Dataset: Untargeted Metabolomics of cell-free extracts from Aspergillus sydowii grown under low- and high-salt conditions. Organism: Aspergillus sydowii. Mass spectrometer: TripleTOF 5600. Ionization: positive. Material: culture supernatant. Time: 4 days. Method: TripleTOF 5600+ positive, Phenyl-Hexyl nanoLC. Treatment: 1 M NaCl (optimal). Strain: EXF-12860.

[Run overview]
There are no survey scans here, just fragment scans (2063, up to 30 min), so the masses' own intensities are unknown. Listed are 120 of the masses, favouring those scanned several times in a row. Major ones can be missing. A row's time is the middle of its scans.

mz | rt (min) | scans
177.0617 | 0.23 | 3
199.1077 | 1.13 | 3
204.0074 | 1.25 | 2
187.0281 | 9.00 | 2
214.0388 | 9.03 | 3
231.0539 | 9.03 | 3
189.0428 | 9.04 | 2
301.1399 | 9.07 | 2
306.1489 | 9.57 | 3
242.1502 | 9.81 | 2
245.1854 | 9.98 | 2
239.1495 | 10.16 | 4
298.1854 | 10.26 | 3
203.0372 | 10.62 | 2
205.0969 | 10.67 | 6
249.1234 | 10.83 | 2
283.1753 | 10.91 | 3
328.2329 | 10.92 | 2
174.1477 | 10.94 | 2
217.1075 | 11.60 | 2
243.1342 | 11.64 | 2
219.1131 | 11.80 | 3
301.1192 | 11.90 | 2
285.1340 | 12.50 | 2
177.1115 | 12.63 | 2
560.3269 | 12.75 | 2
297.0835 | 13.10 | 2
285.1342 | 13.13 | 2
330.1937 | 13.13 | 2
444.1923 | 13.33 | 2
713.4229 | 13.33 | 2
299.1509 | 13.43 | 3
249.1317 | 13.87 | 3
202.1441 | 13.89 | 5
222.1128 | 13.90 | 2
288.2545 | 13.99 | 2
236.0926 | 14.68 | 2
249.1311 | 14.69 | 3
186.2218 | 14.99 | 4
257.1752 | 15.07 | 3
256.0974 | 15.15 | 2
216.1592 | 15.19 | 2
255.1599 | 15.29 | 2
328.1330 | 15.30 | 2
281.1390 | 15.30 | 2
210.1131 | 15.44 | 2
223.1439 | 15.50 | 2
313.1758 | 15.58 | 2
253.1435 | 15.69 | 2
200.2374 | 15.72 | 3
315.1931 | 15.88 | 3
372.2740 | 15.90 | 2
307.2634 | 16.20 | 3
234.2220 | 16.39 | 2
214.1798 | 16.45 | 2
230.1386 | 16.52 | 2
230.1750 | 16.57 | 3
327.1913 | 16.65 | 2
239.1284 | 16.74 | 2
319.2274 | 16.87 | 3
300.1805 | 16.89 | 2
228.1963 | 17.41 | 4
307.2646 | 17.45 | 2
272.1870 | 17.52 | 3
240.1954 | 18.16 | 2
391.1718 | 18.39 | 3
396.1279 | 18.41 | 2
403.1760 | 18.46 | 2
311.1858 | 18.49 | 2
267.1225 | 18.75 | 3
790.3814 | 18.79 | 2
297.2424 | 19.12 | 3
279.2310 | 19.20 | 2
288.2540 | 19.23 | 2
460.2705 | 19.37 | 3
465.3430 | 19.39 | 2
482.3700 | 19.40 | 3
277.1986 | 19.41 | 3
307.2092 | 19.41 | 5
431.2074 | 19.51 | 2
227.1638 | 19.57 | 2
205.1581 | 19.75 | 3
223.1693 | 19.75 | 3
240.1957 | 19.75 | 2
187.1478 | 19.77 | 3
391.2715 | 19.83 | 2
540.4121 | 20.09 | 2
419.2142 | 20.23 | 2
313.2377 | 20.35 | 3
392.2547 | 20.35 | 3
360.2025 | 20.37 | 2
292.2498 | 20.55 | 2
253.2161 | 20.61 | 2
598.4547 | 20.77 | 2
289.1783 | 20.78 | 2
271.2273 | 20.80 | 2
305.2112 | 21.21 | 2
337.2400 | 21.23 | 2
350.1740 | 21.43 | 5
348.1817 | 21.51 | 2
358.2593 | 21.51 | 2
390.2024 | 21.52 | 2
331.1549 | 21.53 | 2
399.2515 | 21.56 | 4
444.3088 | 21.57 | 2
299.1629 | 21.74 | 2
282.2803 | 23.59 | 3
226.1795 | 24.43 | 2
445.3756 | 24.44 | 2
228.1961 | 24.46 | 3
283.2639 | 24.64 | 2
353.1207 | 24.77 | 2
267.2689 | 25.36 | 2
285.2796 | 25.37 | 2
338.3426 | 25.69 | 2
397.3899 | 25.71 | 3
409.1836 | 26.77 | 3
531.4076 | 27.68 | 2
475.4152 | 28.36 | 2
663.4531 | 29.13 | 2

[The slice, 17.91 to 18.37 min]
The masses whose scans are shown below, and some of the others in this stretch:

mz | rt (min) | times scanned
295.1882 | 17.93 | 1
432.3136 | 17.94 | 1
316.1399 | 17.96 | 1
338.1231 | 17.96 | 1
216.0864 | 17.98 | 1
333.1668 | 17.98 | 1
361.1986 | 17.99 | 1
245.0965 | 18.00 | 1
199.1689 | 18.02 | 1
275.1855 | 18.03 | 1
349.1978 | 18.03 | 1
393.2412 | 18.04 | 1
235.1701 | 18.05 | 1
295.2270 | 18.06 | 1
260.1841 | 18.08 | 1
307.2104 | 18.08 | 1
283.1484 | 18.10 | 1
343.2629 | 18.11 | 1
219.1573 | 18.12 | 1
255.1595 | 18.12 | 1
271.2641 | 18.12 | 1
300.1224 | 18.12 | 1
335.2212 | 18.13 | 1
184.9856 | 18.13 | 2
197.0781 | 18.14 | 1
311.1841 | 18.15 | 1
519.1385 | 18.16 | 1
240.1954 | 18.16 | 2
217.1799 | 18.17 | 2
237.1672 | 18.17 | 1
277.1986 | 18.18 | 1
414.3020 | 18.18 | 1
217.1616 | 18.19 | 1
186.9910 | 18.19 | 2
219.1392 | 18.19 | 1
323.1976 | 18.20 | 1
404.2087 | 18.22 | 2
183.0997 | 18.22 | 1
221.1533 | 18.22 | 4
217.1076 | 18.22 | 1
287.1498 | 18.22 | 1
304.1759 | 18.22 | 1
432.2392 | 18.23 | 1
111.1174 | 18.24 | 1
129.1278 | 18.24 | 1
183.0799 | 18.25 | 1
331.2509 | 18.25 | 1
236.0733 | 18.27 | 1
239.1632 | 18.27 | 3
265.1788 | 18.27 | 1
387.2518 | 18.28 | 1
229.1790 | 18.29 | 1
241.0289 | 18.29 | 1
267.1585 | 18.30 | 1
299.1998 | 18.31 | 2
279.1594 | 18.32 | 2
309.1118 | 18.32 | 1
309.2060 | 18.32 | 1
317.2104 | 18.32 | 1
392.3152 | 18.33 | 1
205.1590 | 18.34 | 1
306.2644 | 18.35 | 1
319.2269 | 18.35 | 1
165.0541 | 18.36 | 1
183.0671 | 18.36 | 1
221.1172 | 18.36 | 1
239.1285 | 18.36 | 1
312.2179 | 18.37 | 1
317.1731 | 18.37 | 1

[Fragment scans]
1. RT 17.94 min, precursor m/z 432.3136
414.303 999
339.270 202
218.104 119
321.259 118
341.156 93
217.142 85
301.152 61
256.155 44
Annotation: The ion is C26H42NO4+. Estimated probability 0.99.
Peak assignments:
256.155 = C13H22NO4+
321.259 = C24H33+
339.270 = C24H35O+ (C2H7NO3 lost)
414.303 = C26H40NO3+ (H2O lost)

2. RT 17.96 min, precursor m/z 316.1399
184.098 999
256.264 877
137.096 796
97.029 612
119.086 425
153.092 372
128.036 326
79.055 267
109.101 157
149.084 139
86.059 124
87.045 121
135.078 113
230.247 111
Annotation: Ion C14H22NO7+, likely [M+H]+ of C14H21NO7; structure open. This ion alone may not settle the call. Estimated probability 0.71.
Peak assignments:
79.055 = C6H7+
86.059 = C4H8NO+
87.045 = C4H7O2+
97.029 = C5H5O2+
109.101 = C8H13+
119.086 = C9H11+
128.036 = C5H6NO3+
137.096 = C9H13O+
153.092 = C9H13O2+
184.098 = C9H14NO3+

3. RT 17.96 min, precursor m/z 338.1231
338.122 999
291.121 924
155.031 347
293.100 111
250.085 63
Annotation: Comes out with scan 2, and together they fit one molecule, C14H21NO7, as [M+H]+ there and [M+Na]+ here. That would make the ion C14H21NNaO7+.

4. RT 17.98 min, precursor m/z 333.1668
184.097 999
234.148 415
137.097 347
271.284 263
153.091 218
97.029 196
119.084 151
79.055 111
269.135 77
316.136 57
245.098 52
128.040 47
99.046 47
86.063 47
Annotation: Comes out with scan 2, and the two masses fit one molecule, C14H21NO7, as [M+H]+ there and [M+NH4]+ here. The ion is then C14H25N2O7+.
Peak assignments:
79.055 = C6H7+
97.029 = C5H5O2+
99.046 = C5H7O2+
137.097 = C9H13O+
153.091 = C9H13O2+
184.097 = C9H14NO3+
269.135 = C9H21N2O7+ (C5H4 lost)

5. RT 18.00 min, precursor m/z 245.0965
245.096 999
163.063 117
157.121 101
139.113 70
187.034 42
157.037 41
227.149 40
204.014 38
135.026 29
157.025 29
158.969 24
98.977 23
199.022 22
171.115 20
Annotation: By mass alone: 139.113 C9H15O+.

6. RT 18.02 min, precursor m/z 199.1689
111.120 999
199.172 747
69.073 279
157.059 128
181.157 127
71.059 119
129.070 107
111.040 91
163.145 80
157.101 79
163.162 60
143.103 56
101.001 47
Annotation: Unassigned.

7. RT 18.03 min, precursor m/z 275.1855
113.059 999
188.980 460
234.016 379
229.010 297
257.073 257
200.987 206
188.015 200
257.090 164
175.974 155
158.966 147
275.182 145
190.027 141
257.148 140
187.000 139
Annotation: Tentative composition C14H27O5+.

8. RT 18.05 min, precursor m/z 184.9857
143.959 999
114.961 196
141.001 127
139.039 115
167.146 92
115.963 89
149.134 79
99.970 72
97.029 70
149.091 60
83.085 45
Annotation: Reads as inorganic or metal-containing ion. Estimated probability 0.80.

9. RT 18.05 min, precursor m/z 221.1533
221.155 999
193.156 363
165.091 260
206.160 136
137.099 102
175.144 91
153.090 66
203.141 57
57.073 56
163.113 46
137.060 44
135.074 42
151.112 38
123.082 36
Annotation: The ion is C14H21O2+. A better scan would help confirm this.

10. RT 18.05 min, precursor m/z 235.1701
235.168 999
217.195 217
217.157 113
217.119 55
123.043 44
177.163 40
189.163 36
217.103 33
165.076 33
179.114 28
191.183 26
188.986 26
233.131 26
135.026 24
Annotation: The ion is C15H23O2+.

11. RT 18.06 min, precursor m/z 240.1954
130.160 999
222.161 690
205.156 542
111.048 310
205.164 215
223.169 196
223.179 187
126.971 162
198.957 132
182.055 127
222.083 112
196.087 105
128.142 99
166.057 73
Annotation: Neutral losses: NH3 to 223.169. By mass alone: 130.160 C8H20N+.

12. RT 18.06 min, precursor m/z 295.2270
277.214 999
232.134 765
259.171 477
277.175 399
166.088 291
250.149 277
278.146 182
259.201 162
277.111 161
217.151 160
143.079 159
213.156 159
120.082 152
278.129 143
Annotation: No annotation.

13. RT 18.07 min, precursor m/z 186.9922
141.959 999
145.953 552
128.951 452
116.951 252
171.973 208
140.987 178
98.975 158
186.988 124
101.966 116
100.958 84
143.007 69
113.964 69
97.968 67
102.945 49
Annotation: Reads as inorganic or metal-containing ion. Estimated probability 0.80.

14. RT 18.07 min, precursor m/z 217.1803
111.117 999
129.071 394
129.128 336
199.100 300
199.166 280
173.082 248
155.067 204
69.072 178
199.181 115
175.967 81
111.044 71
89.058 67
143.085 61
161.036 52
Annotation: Tentative composition C12H25O3+. This ion alone may not settle the call.

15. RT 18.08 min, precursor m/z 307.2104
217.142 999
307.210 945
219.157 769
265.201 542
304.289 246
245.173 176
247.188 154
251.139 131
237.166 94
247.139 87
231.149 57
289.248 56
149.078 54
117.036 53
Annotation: Neutral losses: C2H2O to 265.201, C2H4O2 to 247.188.

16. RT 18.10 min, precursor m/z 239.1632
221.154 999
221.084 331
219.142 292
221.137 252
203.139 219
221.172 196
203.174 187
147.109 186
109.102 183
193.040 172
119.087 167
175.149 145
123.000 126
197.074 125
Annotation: Neutral losses: H2O to 221.154. By mass alone: 109.102 C8H13+.

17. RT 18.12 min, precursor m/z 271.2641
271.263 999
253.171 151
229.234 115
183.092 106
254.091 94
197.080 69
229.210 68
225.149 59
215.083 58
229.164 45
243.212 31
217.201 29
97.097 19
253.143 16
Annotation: Tentative composition C17H35O2+. A better scan would help confirm this.

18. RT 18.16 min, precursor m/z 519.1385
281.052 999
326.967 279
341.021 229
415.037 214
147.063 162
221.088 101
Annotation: Reads as siloxane background ion. Estimated probability 0.95.

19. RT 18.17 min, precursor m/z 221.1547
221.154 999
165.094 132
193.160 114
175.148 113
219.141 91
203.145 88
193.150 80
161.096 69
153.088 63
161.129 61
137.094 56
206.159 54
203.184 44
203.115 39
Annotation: The ion is C14H21O2+. A better scan would help confirm this.

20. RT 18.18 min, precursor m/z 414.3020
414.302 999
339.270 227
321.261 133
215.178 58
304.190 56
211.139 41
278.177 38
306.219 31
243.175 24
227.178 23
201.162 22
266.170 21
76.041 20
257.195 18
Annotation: [M+H-2H2O]+ of C26H43NO5: glycodeoxycholic acid, CC(CCC(=O)NCC(=O)O)C1CCC2C3CCC4CC(O)CCC4(C)C3CC(O)C12C, or an isomer much like it. Estimated probability 0.95. Class: Steroids and steroid derivatives.
Peak assignments:
76.041 = C2H6NO2+
215.178 = C16H23+
227.178 = C17H23+
243.175 = C17H23O+
278.177 = C16H24NO3+
304.190 = C18H26NO3+
339.270 = C24H35O+ (C2H5NO2 lost)
414.302 = C26H40NO3+ precursor
Structure candidates, most likely first:
glycodeoxycholic acid, CC(CCC(=O)NCC(=O)O)C1CCC2C3CCC4CC(O)CCC4(C)C3CC(O)C12C as [M+H-2H2O]+ 46%
Glycoursodeoxycholic acid, CC(CCC(=O)NCC(=O)O)C1CCC2C3C(O)CC4CC(O)CCC4(C)C3CCC12C as [M+H-2H2O]+ 4%
CC(CCC(=O)NCC(=O)O)C1CCC2C3CC=C4CC(O)CCC4(C)C3CCC12C as [M+H-H2O]+ 3%
CC(CCC(=O)NCC(=O)O)C1CCC2C3C(O)CC4CCCCC4(C)C3CC(O)C12C as [M+H-2H2O]+ (in silico) 3%
not listed 44%

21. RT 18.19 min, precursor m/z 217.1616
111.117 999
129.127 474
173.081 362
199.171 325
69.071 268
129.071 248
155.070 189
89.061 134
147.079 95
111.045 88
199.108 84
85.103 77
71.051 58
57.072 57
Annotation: Tentative composition C15H21O+. Estimated probability 0.79.
Peak assignments:
111.117 = C8H15+
129.071 = C10H9+ (C5H12O lost)
129.127 = C8H17O+ (C7H4 lost)
147.079 = C10H11O+ (C5H10 lost)

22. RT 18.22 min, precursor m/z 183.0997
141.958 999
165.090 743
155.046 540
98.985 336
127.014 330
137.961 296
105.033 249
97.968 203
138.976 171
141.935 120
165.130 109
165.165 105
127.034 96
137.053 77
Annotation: Neutral losses: H2O to 165.090.

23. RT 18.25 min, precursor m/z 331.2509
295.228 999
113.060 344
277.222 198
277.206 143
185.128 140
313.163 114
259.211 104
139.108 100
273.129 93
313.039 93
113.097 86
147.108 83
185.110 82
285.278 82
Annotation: Tentative composition C18H35O5+. A better scan would help confirm this. Estimated probability 0.73.
Peak assignments:
113.060 = C6H9O2+
113.097 = C7H13O+
295.228 = C18H31O3+ (2 H2O lost)

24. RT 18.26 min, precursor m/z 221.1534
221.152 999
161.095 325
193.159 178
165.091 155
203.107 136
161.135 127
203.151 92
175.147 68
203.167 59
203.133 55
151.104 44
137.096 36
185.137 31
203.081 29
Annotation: The ion is C14H21O2+. A better scan would help confirm this.

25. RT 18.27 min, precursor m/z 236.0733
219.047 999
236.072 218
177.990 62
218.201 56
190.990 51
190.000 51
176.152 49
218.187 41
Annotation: [M+NH4]+ of C12H10O2S, probably Diphenylsulfone, O=S(=O)(c1ccccc1)c1ccccc1. A better scan would help confirm this. Estimated probability 0.76.
Peak assignments:
219.047 = C12H11O2S+ (NH3 lost)
236.072 = C12H14NO2S+ precursor
Structure candidates for C12H10O2S [M+NH4]+, most likely first:
Diphenylsulfone, O=S(=O)(c1ccccc1)c1ccccc1 76%
not listed 24%

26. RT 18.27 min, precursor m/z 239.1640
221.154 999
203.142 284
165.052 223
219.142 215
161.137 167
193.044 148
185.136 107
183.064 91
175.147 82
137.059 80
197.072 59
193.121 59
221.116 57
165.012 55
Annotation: Neutral losses: H2O to 221.154, 2 H2O to 203.142. Ranked ion formulas (unconfirmed): C14H23O3+ 0.89. The first would be C14H22O3 as [M+H]+. If C14H23O3+: fragment formulas: 221.154 C14H21O2+, 203.142 C14H19O+, 193.121 C12H17O2+, 175.147 C13H19+, 137.059 C8H9O2+.

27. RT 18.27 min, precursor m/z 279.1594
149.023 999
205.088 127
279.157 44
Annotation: Tentatively Dibutyl phthalate, CCCCOC(=O)c1ccccc1C(=O)OCCCC or a related isomer (C16H22O4, [M+H]+). Estimated probability 0.60.
Peak assignments:
149.023 = C8H5O3+
279.157 = C16H23O4+ precursor
Structure candidates for C16H22O4 [M+H]+, most likely first:
Dibutyl phthalate, CCCCOC(=O)c1ccccc1C(=O)OCCCC 39%
Butyl isobutyl phthalate, CCCCOC(=O)c1ccccc1C(=O)OCC(C)C 8%
Octyl hydrogen phthalate, CCCCCCCCOC(=O)c1ccccc1C(=O)O 4%
not listed 49%

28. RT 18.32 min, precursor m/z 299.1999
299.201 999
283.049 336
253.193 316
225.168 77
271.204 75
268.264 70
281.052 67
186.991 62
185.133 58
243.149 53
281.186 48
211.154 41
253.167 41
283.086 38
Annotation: Ion C20H27O2+, likely [M+H]+ of C20H26O2; structure open.

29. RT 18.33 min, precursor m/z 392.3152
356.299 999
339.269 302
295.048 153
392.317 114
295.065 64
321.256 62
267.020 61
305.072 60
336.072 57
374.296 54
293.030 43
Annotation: Tentative composition C24H42NO3+. This ion alone may not settle the call.

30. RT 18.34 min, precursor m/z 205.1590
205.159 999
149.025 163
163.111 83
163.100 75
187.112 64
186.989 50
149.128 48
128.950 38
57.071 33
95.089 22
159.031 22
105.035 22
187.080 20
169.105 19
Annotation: Tentative composition C14H21O+.

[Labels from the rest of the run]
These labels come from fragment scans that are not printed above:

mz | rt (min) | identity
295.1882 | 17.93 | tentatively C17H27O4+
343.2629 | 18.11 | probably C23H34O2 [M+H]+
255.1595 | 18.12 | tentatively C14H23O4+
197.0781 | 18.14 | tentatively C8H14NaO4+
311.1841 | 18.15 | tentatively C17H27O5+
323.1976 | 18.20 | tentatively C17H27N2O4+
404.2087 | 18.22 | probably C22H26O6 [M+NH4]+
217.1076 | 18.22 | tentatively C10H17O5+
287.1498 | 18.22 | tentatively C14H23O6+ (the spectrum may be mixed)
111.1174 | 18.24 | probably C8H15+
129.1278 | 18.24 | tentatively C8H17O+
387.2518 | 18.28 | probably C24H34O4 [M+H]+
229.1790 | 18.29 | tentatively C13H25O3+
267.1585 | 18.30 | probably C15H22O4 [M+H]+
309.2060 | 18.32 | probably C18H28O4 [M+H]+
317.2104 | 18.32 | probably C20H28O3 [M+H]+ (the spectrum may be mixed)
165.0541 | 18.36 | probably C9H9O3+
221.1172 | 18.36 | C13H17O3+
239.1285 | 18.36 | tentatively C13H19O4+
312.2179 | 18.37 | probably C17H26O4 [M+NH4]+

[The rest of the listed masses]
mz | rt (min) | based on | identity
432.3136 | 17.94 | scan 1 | C26H42NO4+
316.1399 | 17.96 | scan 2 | probably C14H21NO7 [M+H]+
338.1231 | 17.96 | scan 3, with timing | probably [M+Na]+ of the molecule that gives 316.1399 (C14H21NO7)
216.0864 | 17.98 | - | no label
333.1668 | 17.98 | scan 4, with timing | probably [M+NH4]+ of the molecule that gives 316.1399 (C14H21NO7)
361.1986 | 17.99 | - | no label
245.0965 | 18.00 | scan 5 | no label
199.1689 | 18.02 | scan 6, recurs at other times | no label (perhaps background, or a peak's tail)
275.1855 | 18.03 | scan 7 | tentatively C14H27O5+
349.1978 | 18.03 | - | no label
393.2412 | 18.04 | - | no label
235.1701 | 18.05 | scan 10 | probably C15H23O2+
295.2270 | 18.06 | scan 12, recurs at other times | no label (perhaps background, or a peak's tail)
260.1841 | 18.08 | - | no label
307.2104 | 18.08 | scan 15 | no label
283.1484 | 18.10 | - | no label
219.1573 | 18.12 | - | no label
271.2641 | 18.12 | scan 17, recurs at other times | tentatively C17H35O2+ (perhaps background, or a peak's tail)
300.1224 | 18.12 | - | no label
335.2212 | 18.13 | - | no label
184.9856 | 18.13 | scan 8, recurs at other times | probably an inorganic or metal-containing ion (perhaps background, or a peak's tail)
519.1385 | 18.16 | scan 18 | probably a siloxane background ion
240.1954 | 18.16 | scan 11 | no label
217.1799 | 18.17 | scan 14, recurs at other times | tentatively C12H25O3+ (perhaps background, or a peak's tail)
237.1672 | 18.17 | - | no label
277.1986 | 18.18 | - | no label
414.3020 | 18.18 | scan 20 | glycodeoxycholic acid or an isomer, C26H43NO5 [M+H-2H2O]+
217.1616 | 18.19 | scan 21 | tentatively C15H21O+
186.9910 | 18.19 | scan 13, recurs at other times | probably an inorganic or metal-containing ion (perhaps background, or a peak's tail)
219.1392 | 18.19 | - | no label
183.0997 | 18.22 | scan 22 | no label
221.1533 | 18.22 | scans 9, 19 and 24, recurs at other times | probably C14H21O2+ (perhaps background, or a peak's tail)
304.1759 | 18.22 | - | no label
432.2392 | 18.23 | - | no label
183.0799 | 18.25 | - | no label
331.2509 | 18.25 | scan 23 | tentatively C18H35O5+
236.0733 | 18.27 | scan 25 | likely Diphenylsulfone, C12H10O2S [M+NH4]+, usually a lab contaminant
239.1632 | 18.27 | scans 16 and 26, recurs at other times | no label (perhaps background, or a peak's tail)
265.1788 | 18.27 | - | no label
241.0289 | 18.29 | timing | probably [M+Na]+ of the molecule that gives 236.0733 (likely Diphenylsulfone), usually a lab contaminant
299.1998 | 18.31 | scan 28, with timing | probably [M+H-H2O]+ of the molecule that gives 317.2104 (C20H28O3)
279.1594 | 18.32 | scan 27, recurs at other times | tentatively Dibutyl phthalate or an isomer, C16H22O4 [M+H]+, usually a lab contaminant (perhaps background, or a peak's tail)
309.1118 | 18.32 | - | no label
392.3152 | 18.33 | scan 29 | tentatively C24H42NO3+
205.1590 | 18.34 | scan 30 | tentatively C14H21O+
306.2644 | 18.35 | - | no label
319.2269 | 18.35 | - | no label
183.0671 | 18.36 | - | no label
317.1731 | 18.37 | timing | probably [M+Na]+ of the molecule that gives 312.2179 (C17H26O4)

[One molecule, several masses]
- At 17.96 min, 3 masses probably come from one molecule, C14H21NO7: 316.1399 [M+H]+, 338.1231 [M+Na]+ and 333.1668 [M+NH4]+.
- At 18.27 min, 2 masses probably come from one molecule, likely Diphenylsulfone (C12H10O2S), usually a lab contaminant: 236.0733 [M+NH4]+ and 241.0289 [M+Na]+.
- At 18.32 min, 2 masses probably come from one molecule, C20H28O3: 317.2104 [M+H]+ and 299.1998 [M+H-H2O]+.
- At 18.37 min, 2 masses probably come from one molecule, C17H26O4: 312.2179 [M+NH4]+ and 317.1731 [M+Na]+.